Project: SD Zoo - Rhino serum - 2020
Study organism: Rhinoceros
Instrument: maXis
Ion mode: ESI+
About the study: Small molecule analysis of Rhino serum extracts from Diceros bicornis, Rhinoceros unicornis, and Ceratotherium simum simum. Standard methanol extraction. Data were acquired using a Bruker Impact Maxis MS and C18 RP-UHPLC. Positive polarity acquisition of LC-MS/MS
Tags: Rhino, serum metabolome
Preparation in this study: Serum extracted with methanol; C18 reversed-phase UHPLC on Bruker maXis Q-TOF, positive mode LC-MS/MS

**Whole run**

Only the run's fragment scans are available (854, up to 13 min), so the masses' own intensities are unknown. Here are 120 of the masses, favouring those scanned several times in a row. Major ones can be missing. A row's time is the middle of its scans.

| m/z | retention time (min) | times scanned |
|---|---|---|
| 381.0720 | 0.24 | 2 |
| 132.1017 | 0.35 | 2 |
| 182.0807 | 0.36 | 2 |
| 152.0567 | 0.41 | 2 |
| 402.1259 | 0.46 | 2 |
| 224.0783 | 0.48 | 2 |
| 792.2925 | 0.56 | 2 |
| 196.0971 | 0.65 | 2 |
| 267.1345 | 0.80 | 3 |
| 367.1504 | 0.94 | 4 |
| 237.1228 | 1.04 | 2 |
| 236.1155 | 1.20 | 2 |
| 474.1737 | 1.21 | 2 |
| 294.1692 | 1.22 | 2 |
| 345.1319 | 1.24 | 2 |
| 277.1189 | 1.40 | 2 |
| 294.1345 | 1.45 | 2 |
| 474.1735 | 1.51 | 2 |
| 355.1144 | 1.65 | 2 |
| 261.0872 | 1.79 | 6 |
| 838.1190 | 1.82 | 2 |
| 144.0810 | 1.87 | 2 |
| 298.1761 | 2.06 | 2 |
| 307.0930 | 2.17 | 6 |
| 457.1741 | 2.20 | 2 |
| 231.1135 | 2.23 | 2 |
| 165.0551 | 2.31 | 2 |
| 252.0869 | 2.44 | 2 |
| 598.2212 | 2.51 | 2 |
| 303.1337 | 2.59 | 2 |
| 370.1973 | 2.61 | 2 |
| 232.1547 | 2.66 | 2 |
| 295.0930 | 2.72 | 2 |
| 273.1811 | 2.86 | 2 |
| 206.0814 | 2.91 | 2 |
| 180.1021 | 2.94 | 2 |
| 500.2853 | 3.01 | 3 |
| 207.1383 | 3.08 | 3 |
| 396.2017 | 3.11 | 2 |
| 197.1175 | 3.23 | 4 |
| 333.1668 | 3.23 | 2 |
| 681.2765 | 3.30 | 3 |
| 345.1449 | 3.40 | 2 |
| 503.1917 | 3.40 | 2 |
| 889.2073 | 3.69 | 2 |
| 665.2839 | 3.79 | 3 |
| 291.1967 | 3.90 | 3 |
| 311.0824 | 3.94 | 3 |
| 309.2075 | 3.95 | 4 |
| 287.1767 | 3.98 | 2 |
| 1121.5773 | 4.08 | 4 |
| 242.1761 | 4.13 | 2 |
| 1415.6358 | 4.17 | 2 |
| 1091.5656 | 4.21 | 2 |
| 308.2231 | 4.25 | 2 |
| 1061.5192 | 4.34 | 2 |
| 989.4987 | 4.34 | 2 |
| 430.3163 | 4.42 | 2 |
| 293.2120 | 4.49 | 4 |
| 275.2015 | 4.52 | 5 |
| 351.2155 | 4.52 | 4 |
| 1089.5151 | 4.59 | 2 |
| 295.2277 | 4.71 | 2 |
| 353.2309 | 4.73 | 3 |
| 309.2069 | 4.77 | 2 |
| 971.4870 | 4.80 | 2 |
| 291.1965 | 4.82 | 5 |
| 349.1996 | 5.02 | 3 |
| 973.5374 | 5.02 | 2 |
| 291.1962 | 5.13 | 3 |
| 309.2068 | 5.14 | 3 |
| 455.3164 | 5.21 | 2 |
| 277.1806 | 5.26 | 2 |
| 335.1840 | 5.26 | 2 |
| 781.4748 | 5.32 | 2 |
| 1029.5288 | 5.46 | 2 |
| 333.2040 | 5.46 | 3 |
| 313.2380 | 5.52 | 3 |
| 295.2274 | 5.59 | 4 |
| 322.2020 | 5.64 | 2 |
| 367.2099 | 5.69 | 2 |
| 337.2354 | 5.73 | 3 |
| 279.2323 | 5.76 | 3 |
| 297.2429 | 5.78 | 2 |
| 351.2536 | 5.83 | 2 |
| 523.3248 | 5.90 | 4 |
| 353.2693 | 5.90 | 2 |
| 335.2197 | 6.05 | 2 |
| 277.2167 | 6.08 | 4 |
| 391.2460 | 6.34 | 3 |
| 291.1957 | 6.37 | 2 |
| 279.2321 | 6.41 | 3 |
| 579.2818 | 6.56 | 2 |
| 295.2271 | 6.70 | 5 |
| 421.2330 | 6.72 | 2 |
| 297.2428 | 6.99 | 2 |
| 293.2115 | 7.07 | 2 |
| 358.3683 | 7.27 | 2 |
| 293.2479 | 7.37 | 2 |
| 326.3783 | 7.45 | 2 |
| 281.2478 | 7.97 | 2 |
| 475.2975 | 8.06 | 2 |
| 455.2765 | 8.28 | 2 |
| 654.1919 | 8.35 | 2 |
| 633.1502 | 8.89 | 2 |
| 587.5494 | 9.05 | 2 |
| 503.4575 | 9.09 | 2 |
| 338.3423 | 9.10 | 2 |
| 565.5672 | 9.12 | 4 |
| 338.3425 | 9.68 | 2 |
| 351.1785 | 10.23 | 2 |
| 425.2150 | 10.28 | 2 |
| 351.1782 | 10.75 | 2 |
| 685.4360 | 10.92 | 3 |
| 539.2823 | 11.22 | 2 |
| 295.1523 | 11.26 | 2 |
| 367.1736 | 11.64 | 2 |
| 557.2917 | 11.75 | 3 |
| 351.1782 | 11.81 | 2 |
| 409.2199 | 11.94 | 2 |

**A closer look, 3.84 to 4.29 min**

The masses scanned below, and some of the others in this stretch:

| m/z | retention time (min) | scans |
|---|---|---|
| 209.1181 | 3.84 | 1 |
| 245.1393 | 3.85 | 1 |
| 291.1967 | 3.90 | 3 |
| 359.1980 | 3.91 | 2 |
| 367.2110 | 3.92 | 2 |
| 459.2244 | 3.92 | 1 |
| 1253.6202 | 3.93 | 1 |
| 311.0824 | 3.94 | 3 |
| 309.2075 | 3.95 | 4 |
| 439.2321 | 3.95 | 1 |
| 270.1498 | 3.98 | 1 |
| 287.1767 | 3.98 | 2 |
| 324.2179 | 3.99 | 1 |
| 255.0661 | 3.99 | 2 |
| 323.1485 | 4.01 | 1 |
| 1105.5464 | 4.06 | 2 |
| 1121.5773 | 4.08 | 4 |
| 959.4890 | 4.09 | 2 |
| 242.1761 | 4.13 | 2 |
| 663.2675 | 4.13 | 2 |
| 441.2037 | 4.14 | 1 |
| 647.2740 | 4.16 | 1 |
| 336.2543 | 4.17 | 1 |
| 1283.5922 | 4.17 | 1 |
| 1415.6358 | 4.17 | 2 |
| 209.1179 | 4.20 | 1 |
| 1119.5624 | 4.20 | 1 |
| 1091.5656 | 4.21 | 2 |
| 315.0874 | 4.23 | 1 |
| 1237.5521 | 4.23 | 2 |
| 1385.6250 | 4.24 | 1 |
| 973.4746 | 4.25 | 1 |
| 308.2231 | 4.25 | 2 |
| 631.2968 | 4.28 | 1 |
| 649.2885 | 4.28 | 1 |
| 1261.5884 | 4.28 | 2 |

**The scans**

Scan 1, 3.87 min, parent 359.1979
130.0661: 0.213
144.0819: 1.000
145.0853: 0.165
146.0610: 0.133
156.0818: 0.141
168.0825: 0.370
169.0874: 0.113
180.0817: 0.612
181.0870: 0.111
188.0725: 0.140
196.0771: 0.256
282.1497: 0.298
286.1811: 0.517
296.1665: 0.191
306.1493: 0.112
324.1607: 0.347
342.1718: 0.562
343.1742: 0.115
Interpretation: Ion C20H27N2O4+, likely [M+H]+ of C20H26N2O4; structure open. Confidence 0.87.
Peaks: 342.1718: C20H24NO4+ | 324.1607: C20H22NO3+ | 306.1493: C20H20NO2+ | 296.1665: C19H22NO2+ | 286.1811: C18H24NO2+ | 282.1497: C18H20NO2+ | 196.0771: C13H10NO+ | 188.0725: C11H10NO2+ | 180.0817: C13H10N+ | 168.0825: C12H10N+ | 156.0818: C11H10N+ | 146.0610: C9H8NO+ | 144.0819: C10H10N+ | 130.0661: C9H8N+
Ranked candidates for C20H26N2O4 [M+H]+: 0.15 O=C(O)CCCCCCCC1NC(C(=O)O)Cc2c1[nH]c1ccccc21 (in silico) | 0.85 not listed

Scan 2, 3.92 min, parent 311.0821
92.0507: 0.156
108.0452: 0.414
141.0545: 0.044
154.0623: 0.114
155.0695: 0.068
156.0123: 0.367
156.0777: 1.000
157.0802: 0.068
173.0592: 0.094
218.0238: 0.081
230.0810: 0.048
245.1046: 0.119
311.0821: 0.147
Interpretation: [M+H]+ of C12H14N4O4S, probably Sulfadimethoxine, COc1cc(NS(=O)(=O)c2ccc(N)cc2)nc(OC)n1. Confidence 0.79. Class: Benzene and substituted derivatives.
Peaks: 311.0821: C12H15N4O4S+ precursor | 245.1046: C12H13N4O2+ | 218.0238: C6H8N3O4S+ | 156.0777: C6H10N3O2+ | 156.0123: C6H6NO2S+ | 154.0623: C6H8N3O2+ | 141.0545: C7H9O3+ | 108.0452: C6H6NO+ | 92.0507: C6H6N+
Ranked candidates for C12H14N4O4S [M+H]+: 0.79 Sulfadimethoxine, COc1cc(NS(=O)(=O)c2ccc(N)cc2)nc(OC)n1 | 0.09 sulphamoprine, COc1cc(OC)nc(NS(=O)(=O)c2ccc(N)cc2)n1 | 0.05 Sulfadoxine, COc1ncnc(NS(=O)(=O)c2ccc(N)cc2)c1OC | 0.07 not listed

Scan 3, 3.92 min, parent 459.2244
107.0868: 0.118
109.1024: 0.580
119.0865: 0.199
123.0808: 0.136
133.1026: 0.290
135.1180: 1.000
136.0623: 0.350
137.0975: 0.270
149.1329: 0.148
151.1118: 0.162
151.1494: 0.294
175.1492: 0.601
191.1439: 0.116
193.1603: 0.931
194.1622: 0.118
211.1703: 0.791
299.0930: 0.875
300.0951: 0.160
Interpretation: Tentatively CC1=CC(=O)CC(C)(C)C1CCC(C)OC1OC(COC(=O)CC(=O)O)C(O)C(O)C1O or a related isomer (C22H34O10, [M+H]+). Confidence 0.66. Class: Fatty Acyls.
Peaks: 211.1703: C13H23O2+ | 193.1603: C13H21O+ | 191.1439: C13H19O+ | 175.1492: C13H19+ | 151.1494: C11H19+ | 151.1118: C10H15O+ | 149.1329: C11H17+ | 137.0975: C9H13O+ | 135.1180: C10H15+ | 133.1026: C10H13+ | 123.0808: C8H11O+ | 119.0865: C9H11+ | 109.1024: C8H13+ | 107.0868: C8H11+

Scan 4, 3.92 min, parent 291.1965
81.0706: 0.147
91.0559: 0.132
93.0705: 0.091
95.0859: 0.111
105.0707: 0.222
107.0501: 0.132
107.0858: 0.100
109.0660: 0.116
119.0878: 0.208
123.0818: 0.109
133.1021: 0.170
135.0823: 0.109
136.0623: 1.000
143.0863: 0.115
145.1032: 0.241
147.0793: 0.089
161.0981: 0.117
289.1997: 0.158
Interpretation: The ion is C18H27O3+. A better scan would help confirm this. Much of the strong signal is not assigned to this ion.

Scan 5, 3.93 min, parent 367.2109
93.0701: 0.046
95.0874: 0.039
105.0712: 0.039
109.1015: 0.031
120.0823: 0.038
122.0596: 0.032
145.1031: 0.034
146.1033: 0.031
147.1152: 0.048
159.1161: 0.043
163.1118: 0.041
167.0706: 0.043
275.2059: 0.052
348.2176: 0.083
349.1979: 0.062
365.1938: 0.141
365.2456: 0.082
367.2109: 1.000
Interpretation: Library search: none. No formula scored well. Fragments with one fitting formula: 120.0823 C8H10N+, 109.1015 C8H13+, 105.0712 C8H9+, 93.0701 C7H9+. Often a marker: 120.0823 (phenylalanine immonium); isomers are possible.

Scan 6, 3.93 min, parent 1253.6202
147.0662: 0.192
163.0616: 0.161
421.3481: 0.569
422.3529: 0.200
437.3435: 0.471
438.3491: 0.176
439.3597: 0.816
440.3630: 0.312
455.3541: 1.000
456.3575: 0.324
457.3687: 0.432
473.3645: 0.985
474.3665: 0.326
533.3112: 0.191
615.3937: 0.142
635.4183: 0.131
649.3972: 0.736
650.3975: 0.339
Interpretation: Ion C59H97O28+, likely [M+H]+ of C59H96O28; structure open. Confidence 0.87. Class: Prenol lipids.
Peaks: 473.3645: C30H49O4+ | 457.3687: C30H49O3+ | 455.3541: C30H47O3+ | 439.3597: C30H47O2+ | 437.3435: C30H45O2+ | 421.3481: C30H45O+ | 163.0616: C6H11O5+ | 147.0662: C6H11O4+

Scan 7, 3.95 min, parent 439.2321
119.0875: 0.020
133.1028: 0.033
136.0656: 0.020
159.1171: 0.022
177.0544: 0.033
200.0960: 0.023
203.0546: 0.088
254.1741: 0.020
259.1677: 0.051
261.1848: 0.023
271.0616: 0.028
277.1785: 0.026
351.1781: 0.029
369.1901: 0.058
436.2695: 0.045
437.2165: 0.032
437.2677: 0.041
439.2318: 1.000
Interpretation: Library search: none. No formula scored well. Precursor loses C6H10O5 to 277.1785, C6H12O6 to 259.1677. Fragments with one fitting formula: 159.1171 C12H15+, 133.1028 C10H13+.

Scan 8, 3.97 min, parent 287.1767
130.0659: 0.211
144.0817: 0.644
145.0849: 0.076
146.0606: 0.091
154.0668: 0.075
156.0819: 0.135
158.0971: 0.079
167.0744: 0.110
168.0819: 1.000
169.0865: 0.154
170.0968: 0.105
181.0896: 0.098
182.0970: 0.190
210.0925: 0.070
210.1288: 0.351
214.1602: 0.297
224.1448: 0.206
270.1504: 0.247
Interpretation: Tentatively CCCCCC1NC(C(=O)O)Cc2c1[nH]c1ccccc21 or a related isomer (C17H22N2O2, [M+H]+). Confidence 0.51.
Peaks: 270.1504: C17H20NO2+ | 224.1448: C16H18N+ | 214.1602: C15H20N+ | 210.1288: C15H16N+ | 210.0925: C14H12NO+ | 182.0970: C13H12N+ | 170.0968: C12H12N+ | 168.0819: C12H10N+ | 167.0744: C12H9N+• | 158.0971: C11H12N+ | 156.0819: C11H10N+ | 154.0668: C11H8N+ | 146.0606: C9H8NO+ | 144.0817: C10H10N+ | 130.0659: C9H8N+
Ranked candidates for C17H22N2O2 [M+H]+: 0.39 CCCCCC1NC(C(=O)O)Cc2c1[nH]c1ccccc21 | 0.61 not listed

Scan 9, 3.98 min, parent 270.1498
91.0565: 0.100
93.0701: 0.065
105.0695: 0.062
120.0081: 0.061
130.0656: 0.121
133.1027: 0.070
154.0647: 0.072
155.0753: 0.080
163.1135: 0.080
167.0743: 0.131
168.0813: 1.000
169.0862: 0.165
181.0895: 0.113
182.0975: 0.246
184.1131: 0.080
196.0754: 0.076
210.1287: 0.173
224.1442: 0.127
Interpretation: Appears at about the same time as scan 8, and the two masses fit one molecule, C17H22N2O2, as [M+H]+ there and [M+H-NH3]+ here. The ion is then C17H20NO2+.
Peaks: 224.1442: C16H18N+ | 210.1287: C15H16N+ | 196.0754: C13H10NO+ | 184.1131: C13H14N+ | 182.0975: C13H12N+ | 181.0895: C13H11N+• | 168.0813: C12H10N+ | 167.0743: C12H9N+• | 163.1135: C11H15O+ | 133.1027: C10H13+ | 130.0656: C9H8N+ | 105.0695: C8H9+ | 93.0701: C7H9+

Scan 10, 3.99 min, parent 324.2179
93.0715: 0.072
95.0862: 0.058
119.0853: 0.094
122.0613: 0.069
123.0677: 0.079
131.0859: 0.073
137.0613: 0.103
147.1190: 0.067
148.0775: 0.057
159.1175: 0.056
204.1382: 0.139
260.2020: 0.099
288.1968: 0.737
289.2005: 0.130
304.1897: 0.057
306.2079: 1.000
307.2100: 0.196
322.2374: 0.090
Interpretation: Ion C18H30NO4+, likely [M+H]+ of C18H29NO4; structure open. Confidence 0.91.
Peaks: 306.2079: C18H28NO3+ | 288.1968: C18H26NO2+ | 260.2020: C17H26NO+ | 204.1382: C13H18NO+ | 159.1175: C12H15+ | 137.0613: C8H9O2+ | 131.0859: C10H11+ | 122.0613: C7H8NO+ | 119.0853: C9H11+ | 95.0862: C7H11+
Ranked candidates for C18H29NO4 [M+H]+: 0.18 CCCCCC(O)C=Cc1ocnc1CCCCCCC(=O)O | 0.04 Cc1nc(CCCCCCC(O)CCCCC(=O)O)ccc1O (in silico) | 0.78 not listed

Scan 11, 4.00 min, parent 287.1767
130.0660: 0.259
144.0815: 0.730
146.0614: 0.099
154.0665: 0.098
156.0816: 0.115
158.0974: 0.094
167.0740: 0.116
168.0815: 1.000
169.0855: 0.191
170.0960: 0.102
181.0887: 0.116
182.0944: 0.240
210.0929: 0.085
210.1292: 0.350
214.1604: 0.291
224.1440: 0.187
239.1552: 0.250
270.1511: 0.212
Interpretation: Tentatively CCCCCC1NC(C(=O)O)Cc2c1[nH]c1ccccc21 or a related isomer (C17H22N2O2, [M+H]+). Confidence 0.51.
Peaks: 270.1511: C17H20NO2+ | 239.1552: C16H19N2+ | 224.1440: C16H18N+ | 214.1604: C15H20N+ | 210.1292: C15H16N+ | 210.0929: C14H12NO+ | 181.0887: C13H11N+• | 170.0960: C12H12N+ | 168.0815: C12H10N+ | 167.0740: C12H9N+• | 158.0974: C11H12N+ | 156.0816: C11H10N+ | 154.0665: C11H8N+ | 146.0614: C9H8NO+ | 144.0815: C10H10N+ | 130.0660: C9H8N+
Ranked candidates for C17H22N2O2 [M+H]+: 0.39 CCCCCC1NC(C(=O)O)Cc2c1[nH]c1ccccc21 | 0.61 not listed

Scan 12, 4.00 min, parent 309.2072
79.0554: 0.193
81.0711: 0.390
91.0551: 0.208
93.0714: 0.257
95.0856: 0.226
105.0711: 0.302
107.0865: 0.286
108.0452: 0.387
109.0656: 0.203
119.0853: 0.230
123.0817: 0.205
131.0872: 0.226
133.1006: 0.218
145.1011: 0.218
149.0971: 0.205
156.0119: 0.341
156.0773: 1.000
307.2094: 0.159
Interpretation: The ion is C18H29O4+. Confidence 0.99.
Peaks: 149.0971: C10H13O+ | 145.1011: C11H13+ | 123.0817: C8H11O+ | 119.0853: C9H11+ | 109.0656: C7H9O+ | 107.0865: C8H11+ | 105.0711: C8H9+ | 95.0856: C7H11+ | 93.0714: C7H9+ | 91.0551: C7H7+ | 81.0711: C6H9+ | 79.0554: C6H7+

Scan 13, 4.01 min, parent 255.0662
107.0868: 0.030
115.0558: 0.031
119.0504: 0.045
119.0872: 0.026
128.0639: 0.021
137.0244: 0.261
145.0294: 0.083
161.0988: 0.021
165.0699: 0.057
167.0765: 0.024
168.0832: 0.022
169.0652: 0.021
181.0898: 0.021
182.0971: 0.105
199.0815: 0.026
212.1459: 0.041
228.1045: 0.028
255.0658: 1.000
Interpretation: Ion C15H11O4+, likely [M+H]+ of C15H10O4; structure open. Confidence 0.75. Class: Flavonoids.
Peaks: 255.0658: C15H11O4+ precursor | 169.0652: C12H9O+ | 165.0699: C13H9+ | 145.0294: C9H5O2+ | 137.0244: C7H5O3+ | 119.0504: C8H7O+ | 115.0558: C9H7+
Ranked candidates for C15H10O4 [M+H]+: 0.10 6,4'-Dihydroxyflavone, O=c1cc(-c2ccc(O)cc2)oc2ccc(O)cc12 | 0.07 7,3'-Dihydroxyflavone, O=c1cc(-c2cccc(O)c2)oc2cc(O)ccc12 | 0.07 7,4'-Dihydroxyflavone, O=c1cc(-c2ccc(O)cc2)oc2cc(O)ccc12 | 0.76 not listed

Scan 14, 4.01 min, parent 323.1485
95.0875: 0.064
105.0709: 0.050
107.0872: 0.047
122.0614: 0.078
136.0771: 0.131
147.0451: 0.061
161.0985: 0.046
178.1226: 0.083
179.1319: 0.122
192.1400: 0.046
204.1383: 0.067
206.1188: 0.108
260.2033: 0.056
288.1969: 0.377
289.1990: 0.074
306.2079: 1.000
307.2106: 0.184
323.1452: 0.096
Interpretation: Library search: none. No formula scored well. Fragments with one fitting formula: 136.0771 C8H10NO+, 122.0614 C7H8NO+, 105.0709 C8H9+.

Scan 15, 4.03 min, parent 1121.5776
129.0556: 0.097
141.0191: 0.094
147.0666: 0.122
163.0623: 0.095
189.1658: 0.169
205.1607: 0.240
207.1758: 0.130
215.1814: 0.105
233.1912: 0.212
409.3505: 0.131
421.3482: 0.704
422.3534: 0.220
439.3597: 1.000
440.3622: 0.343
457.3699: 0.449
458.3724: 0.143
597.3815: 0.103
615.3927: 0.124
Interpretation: Tentatively CC1OC(OC2C(OC3C(OC4CCC5(C)C(CCC6(C)C5CC=C5C7CC(C)(C)C(O)C(OC8OC(CO)C(O)C(O)C8O)C7(C)CCC56C)C4(C)CO)OC(C(=O)O)C(O)C3O)OC(CO)C(O)C2O)C(O)C(O)C1O or a related isomer (C54H88O24, [M+H]+). Confidence 0.52. Class: Prenol lipids.
Peaks: 457.3699: C30H49O3+ | 439.3597: C30H47O2+ | 421.3482: C30H45O+ | 409.3505: C29H45O+ | 233.1912: C16H25O+ | 215.1814: C16H23+ | 207.1758: C14H23O+ | 205.1607: C14H21O+ | 189.1658: C14H21+ | 147.0666: C6H11O4+ | 141.0191: C6H5O4+ | 129.0556: C6H9O3+

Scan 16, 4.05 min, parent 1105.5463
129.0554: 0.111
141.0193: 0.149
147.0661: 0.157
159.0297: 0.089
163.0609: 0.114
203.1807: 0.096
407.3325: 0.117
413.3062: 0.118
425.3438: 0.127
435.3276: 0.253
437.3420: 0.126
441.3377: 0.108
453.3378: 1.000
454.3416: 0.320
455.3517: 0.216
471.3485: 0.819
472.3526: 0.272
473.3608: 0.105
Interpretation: Tentatively CC1OC(OC2C(OC3C(OC4CCC5(C)C(CCC6(C)C5CC=C5C7CC(C)(C(=O)OC8OC(CO)C(O)C(O)C8O)CC(O)C7(C)CCC56C)C4(C)CO)OC(C(=O)O)C(O)C3O)OCC(O)C2O)C(O)C(O)C1O or a related isomer (C53H84O24, [M+H]+). Confidence 0.52.
Peaks: 471.3485: C30H47O4+ | 455.3517: C30H47O3+ | 453.3378: C30H45O3+ | 441.3377: C29H45O3+ | 437.3420: C30H45O2+ | 435.3276: C30H43O2+ | 425.3438: C29H45O2+ | 413.3062: C27H41O3+ | 407.3325: C29H43O+ | 203.1807: C15H23+ | 163.0609: C6H11O5+ | 159.0297: C6H7O5+ | 147.0661: C6H11O4+ | 141.0193: C6H5O4+ | 129.0554: C6H9O3+

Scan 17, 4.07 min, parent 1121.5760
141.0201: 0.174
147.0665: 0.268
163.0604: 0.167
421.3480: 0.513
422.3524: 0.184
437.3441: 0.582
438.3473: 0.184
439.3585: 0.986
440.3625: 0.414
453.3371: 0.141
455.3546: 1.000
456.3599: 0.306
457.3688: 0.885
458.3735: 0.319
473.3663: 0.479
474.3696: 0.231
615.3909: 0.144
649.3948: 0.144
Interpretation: Ion C54H89O24+, likely [M+H]+ of C54H88O24; structure open. Confidence 0.95. Class: Prenol lipids.
Peaks: 649.3948: C36H57O10+ | 473.3663: C30H49O4+ | 457.3688: C30H49O3+ | 455.3546: C30H47O3+ | 453.3371: C30H45O3+ | 439.3585: C30H47O2+ | 437.3441: C30H45O2+ | 421.3480: C30H45O+ | 163.0604: C6H11O5+ | 147.0665: C6H11O4+

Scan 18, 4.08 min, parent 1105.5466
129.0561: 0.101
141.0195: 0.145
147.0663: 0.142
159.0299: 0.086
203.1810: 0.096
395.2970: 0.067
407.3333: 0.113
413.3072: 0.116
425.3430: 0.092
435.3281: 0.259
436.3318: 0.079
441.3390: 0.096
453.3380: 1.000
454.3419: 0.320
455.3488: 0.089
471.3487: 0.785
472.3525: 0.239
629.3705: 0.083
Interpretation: Tentatively CC1OC(OC2C(OC3C(OC4CCC5(C)C(CCC6(C)C5CC=C5C7CC(C)(C(=O)OC8OC(CO)C(O)C(O)C8O)CC(O)C7(C)CCC56C)C4(C)CO)OC(C(=O)O)C(O)C3O)OCC(O)C2O)C(O)C(O)C1O or a related isomer (C53H84O24, [M+H]+). Confidence 0.52.
Peaks: 629.3705: C36H53O9+ | 471.3487: C30H47O4+ | 453.3380: C30H45O3+ | 441.3390: C29H45O3+ | 435.3281: C30H43O2+ | 425.3430: C29H45O2+ | 413.3072: C27H41O3+ | 407.3333: C29H43O+ | 395.2970: C27H39O2+ | 203.1810: C15H23+ | 159.0299: C6H7O5+ | 147.0663: C6H11O4+ | 141.0195: C6H5O4+ | 129.0561: C6H9O3+

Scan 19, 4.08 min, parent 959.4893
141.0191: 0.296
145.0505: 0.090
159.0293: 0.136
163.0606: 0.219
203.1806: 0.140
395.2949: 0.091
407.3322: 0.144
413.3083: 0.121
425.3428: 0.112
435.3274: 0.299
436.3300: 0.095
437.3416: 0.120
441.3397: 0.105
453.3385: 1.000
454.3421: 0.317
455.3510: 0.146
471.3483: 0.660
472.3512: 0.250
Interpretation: Tentatively CC1(C)CCC2(C(=O)OC3OC(CO)C(O)C(O)C3O)CCC3(C)C(=CCC4C5(C)CC(O)C(OC6OC(C(=O)O)C(O)C(OC7OCC(O)C(O)C7O)C6O)C(C)(CO)C5CCC43C)C2C1 or a related isomer (C47H74O20, [M+H]+). Confidence 0.52.
Peaks: 471.3483: C30H47O4+ | 455.3510: C30H47O3+ | 453.3385: C30H45O3+ | 441.3397: C29H45O3+ | 437.3416: C30H45O2+ | 435.3274: C30H43O2+ | 425.3428: C29H45O2+ | 413.3083: C27H41O3+ | 407.3322: C29H43O+ | 395.2949: C27H39O2+ | 203.1806: C15H23+ | 163.0606: C6H11O5+ | 159.0293: C6H7O5+ | 145.0505: C6H9O4+ | 141.0191: C6H5O4+
Ranked candidates for C47H74O20 [M+H]+: 0.10 CC1(C)CCC2(C(=O)OC3OC(CO)C(O)C(O)C3O)CCC3(C)C(=CCC4C5(C)CC(O)C(OC6OC(C(=O)O)C(O)C(OC7OCC(O)C(O)C7O)C6O)C(C)(CO)C5CCC43C)C2C1 | 0.90 not listed

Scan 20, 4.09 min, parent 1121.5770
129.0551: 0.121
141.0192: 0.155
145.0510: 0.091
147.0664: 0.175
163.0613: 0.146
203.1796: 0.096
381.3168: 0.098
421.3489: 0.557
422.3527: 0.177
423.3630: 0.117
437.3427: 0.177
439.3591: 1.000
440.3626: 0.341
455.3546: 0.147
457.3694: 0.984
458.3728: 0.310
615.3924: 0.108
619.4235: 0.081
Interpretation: Tentatively CC1OC(OC2C(OC3C(OC4CCC5(C)C(CCC6(C)C5CC=C5C7CC(C)(C)C(O)C(OC8OC(CO)C(O)C(O)C8O)C7(C)CCC56C)C4(C)CO)OC(C(=O)O)C(O)C3O)OC(CO)C(O)C2O)C(O)C(O)C1O or a related isomer (C54H88O24, [M+H]+). Confidence 0.52. Class: Prenol lipids.
Peaks: 619.4235: C36H59O8+ | 457.3694: C30H49O3+ | 455.3546: C30H47O3+ | 439.3591: C30H47O2+ | 437.3427: C30H45O2+ | 423.3630: C30H47O+ | 421.3489: C30H45O+ | 381.3168: C27H41O+ | 203.1796: C15H23+ | 163.0613: C6H11O5+ | 147.0664: C6H11O4+ | 145.0510: C6H9O4+ | 141.0192: C6H5O4+ | 129.0551: C6H9O3+

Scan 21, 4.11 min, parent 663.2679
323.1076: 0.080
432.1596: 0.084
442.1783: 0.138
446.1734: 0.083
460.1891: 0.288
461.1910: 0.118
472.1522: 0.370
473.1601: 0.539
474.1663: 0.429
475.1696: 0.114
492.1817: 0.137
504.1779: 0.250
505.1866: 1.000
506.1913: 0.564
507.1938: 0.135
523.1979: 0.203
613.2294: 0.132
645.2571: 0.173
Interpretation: Best ion formula, uncertain: C34H39N4O10+. Confidence 0.50.
Peaks: 645.2571: C34H37N4O9+ | 613.2294: C33H33N4O8+ | 523.1979: C29H31O9+ | 504.1779: C27H26N3O7+ | 474.1663: C26H24N3O6+ | 472.1522: C26H22N3O6+ | 460.1891: C26H26N3O5+ | 446.1734: C25H24N3O5+ | 442.1783: C26H24N3O4+ | 432.1596: C24H22N3O5+ | 323.1076: C23H15O2+

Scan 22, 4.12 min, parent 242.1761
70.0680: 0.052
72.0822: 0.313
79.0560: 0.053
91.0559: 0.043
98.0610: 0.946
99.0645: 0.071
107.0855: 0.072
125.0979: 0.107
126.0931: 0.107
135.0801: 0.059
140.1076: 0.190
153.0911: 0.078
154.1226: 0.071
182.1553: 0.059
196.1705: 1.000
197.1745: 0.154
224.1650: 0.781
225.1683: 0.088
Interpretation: Ion C13H24NO3+, likely [M+H]+ of C13H23NO3; structure open. Confidence 0.91.
Peaks: 224.1650: C13H22NO2+ | 196.1705: C12H22NO+ | 182.1553: C11H20NO+ | 154.1226: C9H16NO+ | 153.0911: C9H13O2+ | 140.1076: C8H14NO+ | 107.0855: C8H11+ | 98.0610: C5H8NO+ | 72.0822: C4H10N+
Ranked candidates for C13H23NO3 [M+H]+: 0.20 O=C(O)CCCCCCCC(=O)N1CCCC1 (in silico) | 0.80 not listed

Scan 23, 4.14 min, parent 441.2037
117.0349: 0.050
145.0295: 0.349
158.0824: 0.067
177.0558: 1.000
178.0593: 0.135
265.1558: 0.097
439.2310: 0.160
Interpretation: [M+H]+ of C24H28N2O6. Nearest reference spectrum Diferuloyl putrescine, COc1cc(C=CC(=O)NCCCCNC(=O)C=Cc2ccc(O)c(OC)c2)ccc1O; the fit is partial, so an isomer is as likely. Class: Phenols.
Peaks: 265.1558: C14H21N2O3+ | 177.0558: C10H9O3+ | 145.0295: C9H5O2+ | 117.0349: C8H5O+

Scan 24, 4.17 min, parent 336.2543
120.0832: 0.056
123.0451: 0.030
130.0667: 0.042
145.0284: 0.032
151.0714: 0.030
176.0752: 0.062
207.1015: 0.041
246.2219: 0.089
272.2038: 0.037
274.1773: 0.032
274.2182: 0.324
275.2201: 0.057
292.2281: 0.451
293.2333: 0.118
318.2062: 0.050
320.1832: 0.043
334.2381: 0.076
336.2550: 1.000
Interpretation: The ion is C20H34NO3+. Confidence 0.94.
Peaks: 336.2550: C20H34NO3+ precursor | 292.2281: C18H30NO2+ | 274.2182: C18H28NO+ | 272.2038: C18H26NO+ | 246.2219: C17H28N+ | 207.1015: C12H15O3+ | 145.0284: C9H5O2+ | 130.0667: C9H8N+ | 123.0451: C7H7O2+

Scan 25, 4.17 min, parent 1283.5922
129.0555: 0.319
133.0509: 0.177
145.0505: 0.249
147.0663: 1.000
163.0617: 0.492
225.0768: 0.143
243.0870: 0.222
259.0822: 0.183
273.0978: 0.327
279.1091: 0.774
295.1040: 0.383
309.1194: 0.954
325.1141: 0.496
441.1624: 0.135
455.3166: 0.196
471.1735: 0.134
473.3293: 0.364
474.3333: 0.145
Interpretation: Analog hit: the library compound | CC1OC(OC2C(CO)OC(OCC3OC(OC(=O)C45CCC6(C)C(=CCC7C8(C)CC(O)C(O)C(C)(C(=O)O)C8CCC76C)C4CC(C)(C)CC5O)C(OC4OC(CO)C(O)C(O)C4O)C(O)C3O)C(O)C2O)C(O)C(O)C1O | [M+H]+ | delta +132.0423 | +C5H8O4. Formula C59H94O30, [M+H]+. The link is tentative.
Peaks: 473.3293: C29H45O5+ | 455.3166: C29H43O4+ | 441.1624: C17H29O13+ | 325.1141: C12H21O10+ | 309.1194: C12H21O9+ | 295.1040: C11H19O9+ | 279.1091: C11H19O8+ | 273.0978: C12H17O7+ | 259.0822: C11H15O7+ | 243.0870: C11H15O6+ | 163.0617: C6H11O5+ | 147.0663: C6H11O4+ | 145.0505: C6H9O4+ | 129.0555: C6H9O3+

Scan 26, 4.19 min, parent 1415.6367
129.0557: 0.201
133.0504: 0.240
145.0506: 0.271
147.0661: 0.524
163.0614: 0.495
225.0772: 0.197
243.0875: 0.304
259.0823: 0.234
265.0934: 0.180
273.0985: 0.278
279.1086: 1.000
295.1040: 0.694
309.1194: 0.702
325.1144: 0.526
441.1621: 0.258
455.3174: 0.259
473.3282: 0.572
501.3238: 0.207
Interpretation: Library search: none. No formula scored well. Fragments with one fitting formula: 129.0557 C6H9O3+.

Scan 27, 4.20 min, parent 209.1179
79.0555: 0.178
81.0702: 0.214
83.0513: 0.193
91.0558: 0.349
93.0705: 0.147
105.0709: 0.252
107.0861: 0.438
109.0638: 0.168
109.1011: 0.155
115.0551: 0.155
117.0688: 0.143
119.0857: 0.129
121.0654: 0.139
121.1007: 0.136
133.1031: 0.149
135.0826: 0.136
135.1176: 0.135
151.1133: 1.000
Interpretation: The ion is C12H17O3+. Confidence 0.99.
Peaks: 151.1133: C10H15O+ | 135.1176: C10H15+ | 121.1007: C9H13+ | 121.0654: C8H9O+ | 119.0857: C9H11+ | 115.0551: C9H7+ | 109.1011: C8H13+ | 107.0861: C8H11+ | 105.0709: C8H9+ | 93.0705: C7H9+ | 81.0702: C6H9+ | 79.0555: C6H7+

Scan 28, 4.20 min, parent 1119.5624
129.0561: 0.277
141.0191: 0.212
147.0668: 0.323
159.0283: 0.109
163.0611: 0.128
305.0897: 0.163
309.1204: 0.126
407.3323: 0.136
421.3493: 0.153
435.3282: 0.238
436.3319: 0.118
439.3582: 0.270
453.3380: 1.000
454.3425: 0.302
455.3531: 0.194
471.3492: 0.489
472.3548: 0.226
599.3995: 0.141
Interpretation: Ion C54H87O24+, likely [M+H]+ of C54H86O24; structure open. Confidence 0.94. Class: Prenol lipids.
Peaks: 471.3492: C30H47O4+ | 455.3531: C30H47O3+ | 453.3380: C30H45O3+ | 439.3582: C30H47O2+ | 435.3282: C30H43O2+ | 421.3493: C30H45O+ | 407.3323: C29H43O+ | 309.1204: C12H21O9+ | 305.0897: C12H17O9+ | 163.0611: C6H11O5+ | 147.0668: C6H11O4+ | 141.0191: C6H5O4+ | 129.0561: C6H9O3+

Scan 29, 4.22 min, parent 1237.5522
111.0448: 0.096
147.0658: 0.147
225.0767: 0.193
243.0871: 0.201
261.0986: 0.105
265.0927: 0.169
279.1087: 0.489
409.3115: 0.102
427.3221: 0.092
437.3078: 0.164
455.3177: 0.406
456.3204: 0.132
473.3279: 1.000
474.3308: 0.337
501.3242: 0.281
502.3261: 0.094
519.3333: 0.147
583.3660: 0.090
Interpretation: Ion C57H89O29+, likely [M+H]+ of C57H88O29; structure open. Confidence 0.90. Class: Prenol lipids.
Peaks: 519.3333: C30H47O7+ | 501.3242: C30H45O6+ | 473.3279: C29H45O5+ | 455.3177: C29H43O4+ | 437.3078: C29H41O3+ | 427.3221: C28H43O3+ | 409.3115: C28H41O2+ | 279.1087: C11H19O8+ | 265.0927: C10H17O8+ | 261.0986: C11H17O7+ | 243.0871: C11H15O6+ | 225.0767: C11H13O5+ | 147.0658: C6H11O4+ | 111.0448: C6H7O2+
Ranked candidates for C57H88O29 [M+H]+: 0.05 CC1OC(OC2C(OC(=O)C34CCC(C)(C)CC3C3=CCC5C6(C)CC(O)C(OC7OC(C(=O)O)C(O)C(O)C7O)C(C)(C(=O)O)C6CCC5(C)C3(C)CC4O)OCC(O)C2O)C(O)C(O)C1OC1OCC(O)C(OC2OCC(O)(CO)C2O)C1O (in silico) | 0.04 CC1OC(OC2C(OC(=O)C34CCC(C)(C)CC3C3=CCC5C6(C)CC(O)C(OC7OC(C(=O)O)C(O)C(O)C7O)C(C)(C(=O)O)C6CCC5(C)C3(C)CC4O)OCC(O)C2O)C(O)C(OC2OCC(O)(CO)C2O)C1OC1OCC(O)C(O)C1O | 0.03 CC1OC(OC2C(OC(=O)C34CCC(C)(C)CC3C3=CCC5C6(C)CC(O)C(OC7OC(C(=O)O)C(O)C(O)C7O)C(C)(C(=O)O)C6CCC5(C)C3(C)CC4O)OCC(O)C2O)C(O)C(OC2OCC(O)C(O)C2O)C1OC1OCC(O)C(O)C1O | 0.88 not listed

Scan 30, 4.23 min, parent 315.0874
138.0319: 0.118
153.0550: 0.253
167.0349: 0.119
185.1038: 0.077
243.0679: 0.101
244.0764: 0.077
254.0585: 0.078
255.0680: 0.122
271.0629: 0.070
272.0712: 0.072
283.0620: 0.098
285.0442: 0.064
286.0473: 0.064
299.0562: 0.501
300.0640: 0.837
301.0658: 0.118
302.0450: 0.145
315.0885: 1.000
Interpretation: Ion C17H15O6+, likely [M+H]+ of C17H14O6; structure open. Confidence 0.98. Class: Isoflavonoids.
Peaks: 315.0885: C17H15O6+ precursor | 300.0640: C16H12O6+• | 299.0562: C16H11O6+ | 283.0620: C16H11O5+ | 271.0629: C15H11O5+ | 255.0680: C15H11O4+ | 243.0679: C14H11O4+ | 167.0349: C8H7O4+ | 153.0550: C8H9O3+ | 138.0319: C7H6O3+•

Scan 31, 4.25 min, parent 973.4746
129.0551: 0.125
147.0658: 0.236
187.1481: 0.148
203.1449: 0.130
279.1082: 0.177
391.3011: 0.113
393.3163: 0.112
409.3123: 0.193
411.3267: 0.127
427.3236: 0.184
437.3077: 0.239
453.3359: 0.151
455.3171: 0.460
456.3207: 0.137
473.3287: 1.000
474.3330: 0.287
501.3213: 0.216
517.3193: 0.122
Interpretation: Ion C47H73O21+, likely [M+H]+ of C47H72O21; structure open. Confidence 0.93.
Peaks: 517.3193: C30H45O7+ | 501.3213: C30H45O6+ | 473.3287: C29H45O5+ | 455.3171: C29H43O4+ | 453.3359: C30H45O3+ | 437.3077: C29H41O3+ | 427.3236: C28H43O3+ | 411.3267: C28H43O2+ | 409.3123: C28H41O2+ | 393.3163: C28H41O+ | 391.3011: C28H39O+ | 279.1082: C11H19O8+ | 203.1449: C14H19O+ | 187.1481: C14H19+ | 147.0658: C6H11O4+ | 129.0551: C6H9O3+

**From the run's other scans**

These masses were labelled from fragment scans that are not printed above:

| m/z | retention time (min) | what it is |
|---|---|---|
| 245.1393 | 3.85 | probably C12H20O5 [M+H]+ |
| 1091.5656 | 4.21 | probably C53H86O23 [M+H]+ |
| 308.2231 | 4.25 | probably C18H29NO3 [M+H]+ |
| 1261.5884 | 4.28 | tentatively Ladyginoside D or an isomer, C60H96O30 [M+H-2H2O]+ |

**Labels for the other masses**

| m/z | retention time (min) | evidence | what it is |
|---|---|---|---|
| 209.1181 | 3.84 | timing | probably [M+H-2H2O]+ of the molecule that gives 245.1393 (C12H20O5) |
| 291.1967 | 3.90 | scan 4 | probably C18H27O3+ (the spectrum may be mixed) |
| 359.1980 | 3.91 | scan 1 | probably C20H26N2O4 [M+H]+ |
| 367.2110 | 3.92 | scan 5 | unknown |
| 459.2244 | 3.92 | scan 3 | tentatively CC1=CC(=O)CC(C)(C)C1CCC(C)OC1OC(COC(=O)CC(=O)O)C(O)C(O)C1O or an isomer, C22H34O10 [M+H]+ |
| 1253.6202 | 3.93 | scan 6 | probably C59H96O28 [M+H]+ |
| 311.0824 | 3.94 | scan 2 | likely Sulfadimethoxine, C12H14N4O4S [M+H]+, often an added standard |
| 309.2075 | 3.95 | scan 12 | C18H29O4+ |
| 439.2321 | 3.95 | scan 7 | unknown |
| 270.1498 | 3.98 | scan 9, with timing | probably [M+H-NH3]+ of the molecule that gives 287.1767 (tentatively CCCCCC1NC(C(=O)O)Cc2c1[nH]c1ccccc21 or an isomer) |
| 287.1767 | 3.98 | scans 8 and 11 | tentatively CCCCCC1NC(C(=O)O)Cc2c1[nH]c1ccccc21 or an isomer, C17H22N2O2 [M+H]+ |
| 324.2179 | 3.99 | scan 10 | probably C18H29NO4 [M+H]+ |
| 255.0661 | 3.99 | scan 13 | probably C15H10O4 [M+H]+ |
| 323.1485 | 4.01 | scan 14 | unknown |
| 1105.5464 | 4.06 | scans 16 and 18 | tentatively CC1OC(OC2C(OC3C(OC4CCC5(C)C(CCC6(C)C5CC=C5C7CC(C)(C(=O)OC8OC(CO)C(O)C(O)C8O)CC(O)C7(C)CCC56C)C4(C)CO)OC(C(=O)O)C(O)C3O)OCC(O)C2O)C(O)C(O)C1O or an isomer, C53H84O24 [M+H]+ |
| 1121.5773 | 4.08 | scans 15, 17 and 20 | tentatively CC1OC(OC2C(OC3C(OC4CCC5(C)C(CCC6(C)C5CC=C5C7CC(C)(C)C(O)C(OC8OC(CO)C(O)C(O)C8O)C7(C)CCC56C)C4(C)CO)OC(C(=O)O)C(O)C3O)OC(CO)C(O)C2O)C(O)C(O)C1O or an isomer, C54H88O24 [M+H]+ |
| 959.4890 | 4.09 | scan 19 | tentatively CC1(C)CCC2(C(=O)OC3OC(CO)C(O)C(O)C3O)CCC3(C)C(=CCC4C5(C)CC(O)C(OC6OC(C(=O)O)C(O)C(OC7OCC(O)C(O)C7O)C6O)C(C)(CO)C5CCC43C)C2C1 or an isomer, C47H74O20 [M+H]+ |
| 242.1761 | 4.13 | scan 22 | probably C13H23NO3 [M+H]+ |
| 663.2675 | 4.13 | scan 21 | tentatively C34H39N4O10+ |
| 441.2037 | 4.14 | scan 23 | tentatively Diferuloyl putrescine or an isomer, C24H28N2O6 [M+H]+ |
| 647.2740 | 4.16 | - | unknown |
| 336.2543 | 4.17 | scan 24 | C20H34NO3+ |
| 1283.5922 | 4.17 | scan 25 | probably C59H94O30 [M+H]+ |
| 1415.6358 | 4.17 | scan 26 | unknown |
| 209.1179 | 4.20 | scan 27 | C12H17O3+ |
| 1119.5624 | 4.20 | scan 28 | probably C54H86O24 [M+H]+ |
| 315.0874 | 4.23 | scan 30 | probably C17H14O6 [M+H]+ |
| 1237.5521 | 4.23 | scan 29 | probably C57H88O29 [M+H]+ |
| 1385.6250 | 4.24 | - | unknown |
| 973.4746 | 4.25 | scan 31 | probably C47H72O21 [M+H]+ |
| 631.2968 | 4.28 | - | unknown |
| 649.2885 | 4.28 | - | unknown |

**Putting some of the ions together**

- At 3.85 min, 2 masses probably come from one molecule, C12H20O5: 245.1393 [M+H]+ and 209.1181 [M+H-2H2O]+.
- At 3.98 min, 2 masses probably come from one molecule, tentatively CCCCCC1NC(C(=O)O)Cc2c1[nH]c1ccccc21 or an isomer (C17H22N2O2): 287.1767 [M+H]+ and 270.1498 [M+H-NH3]+.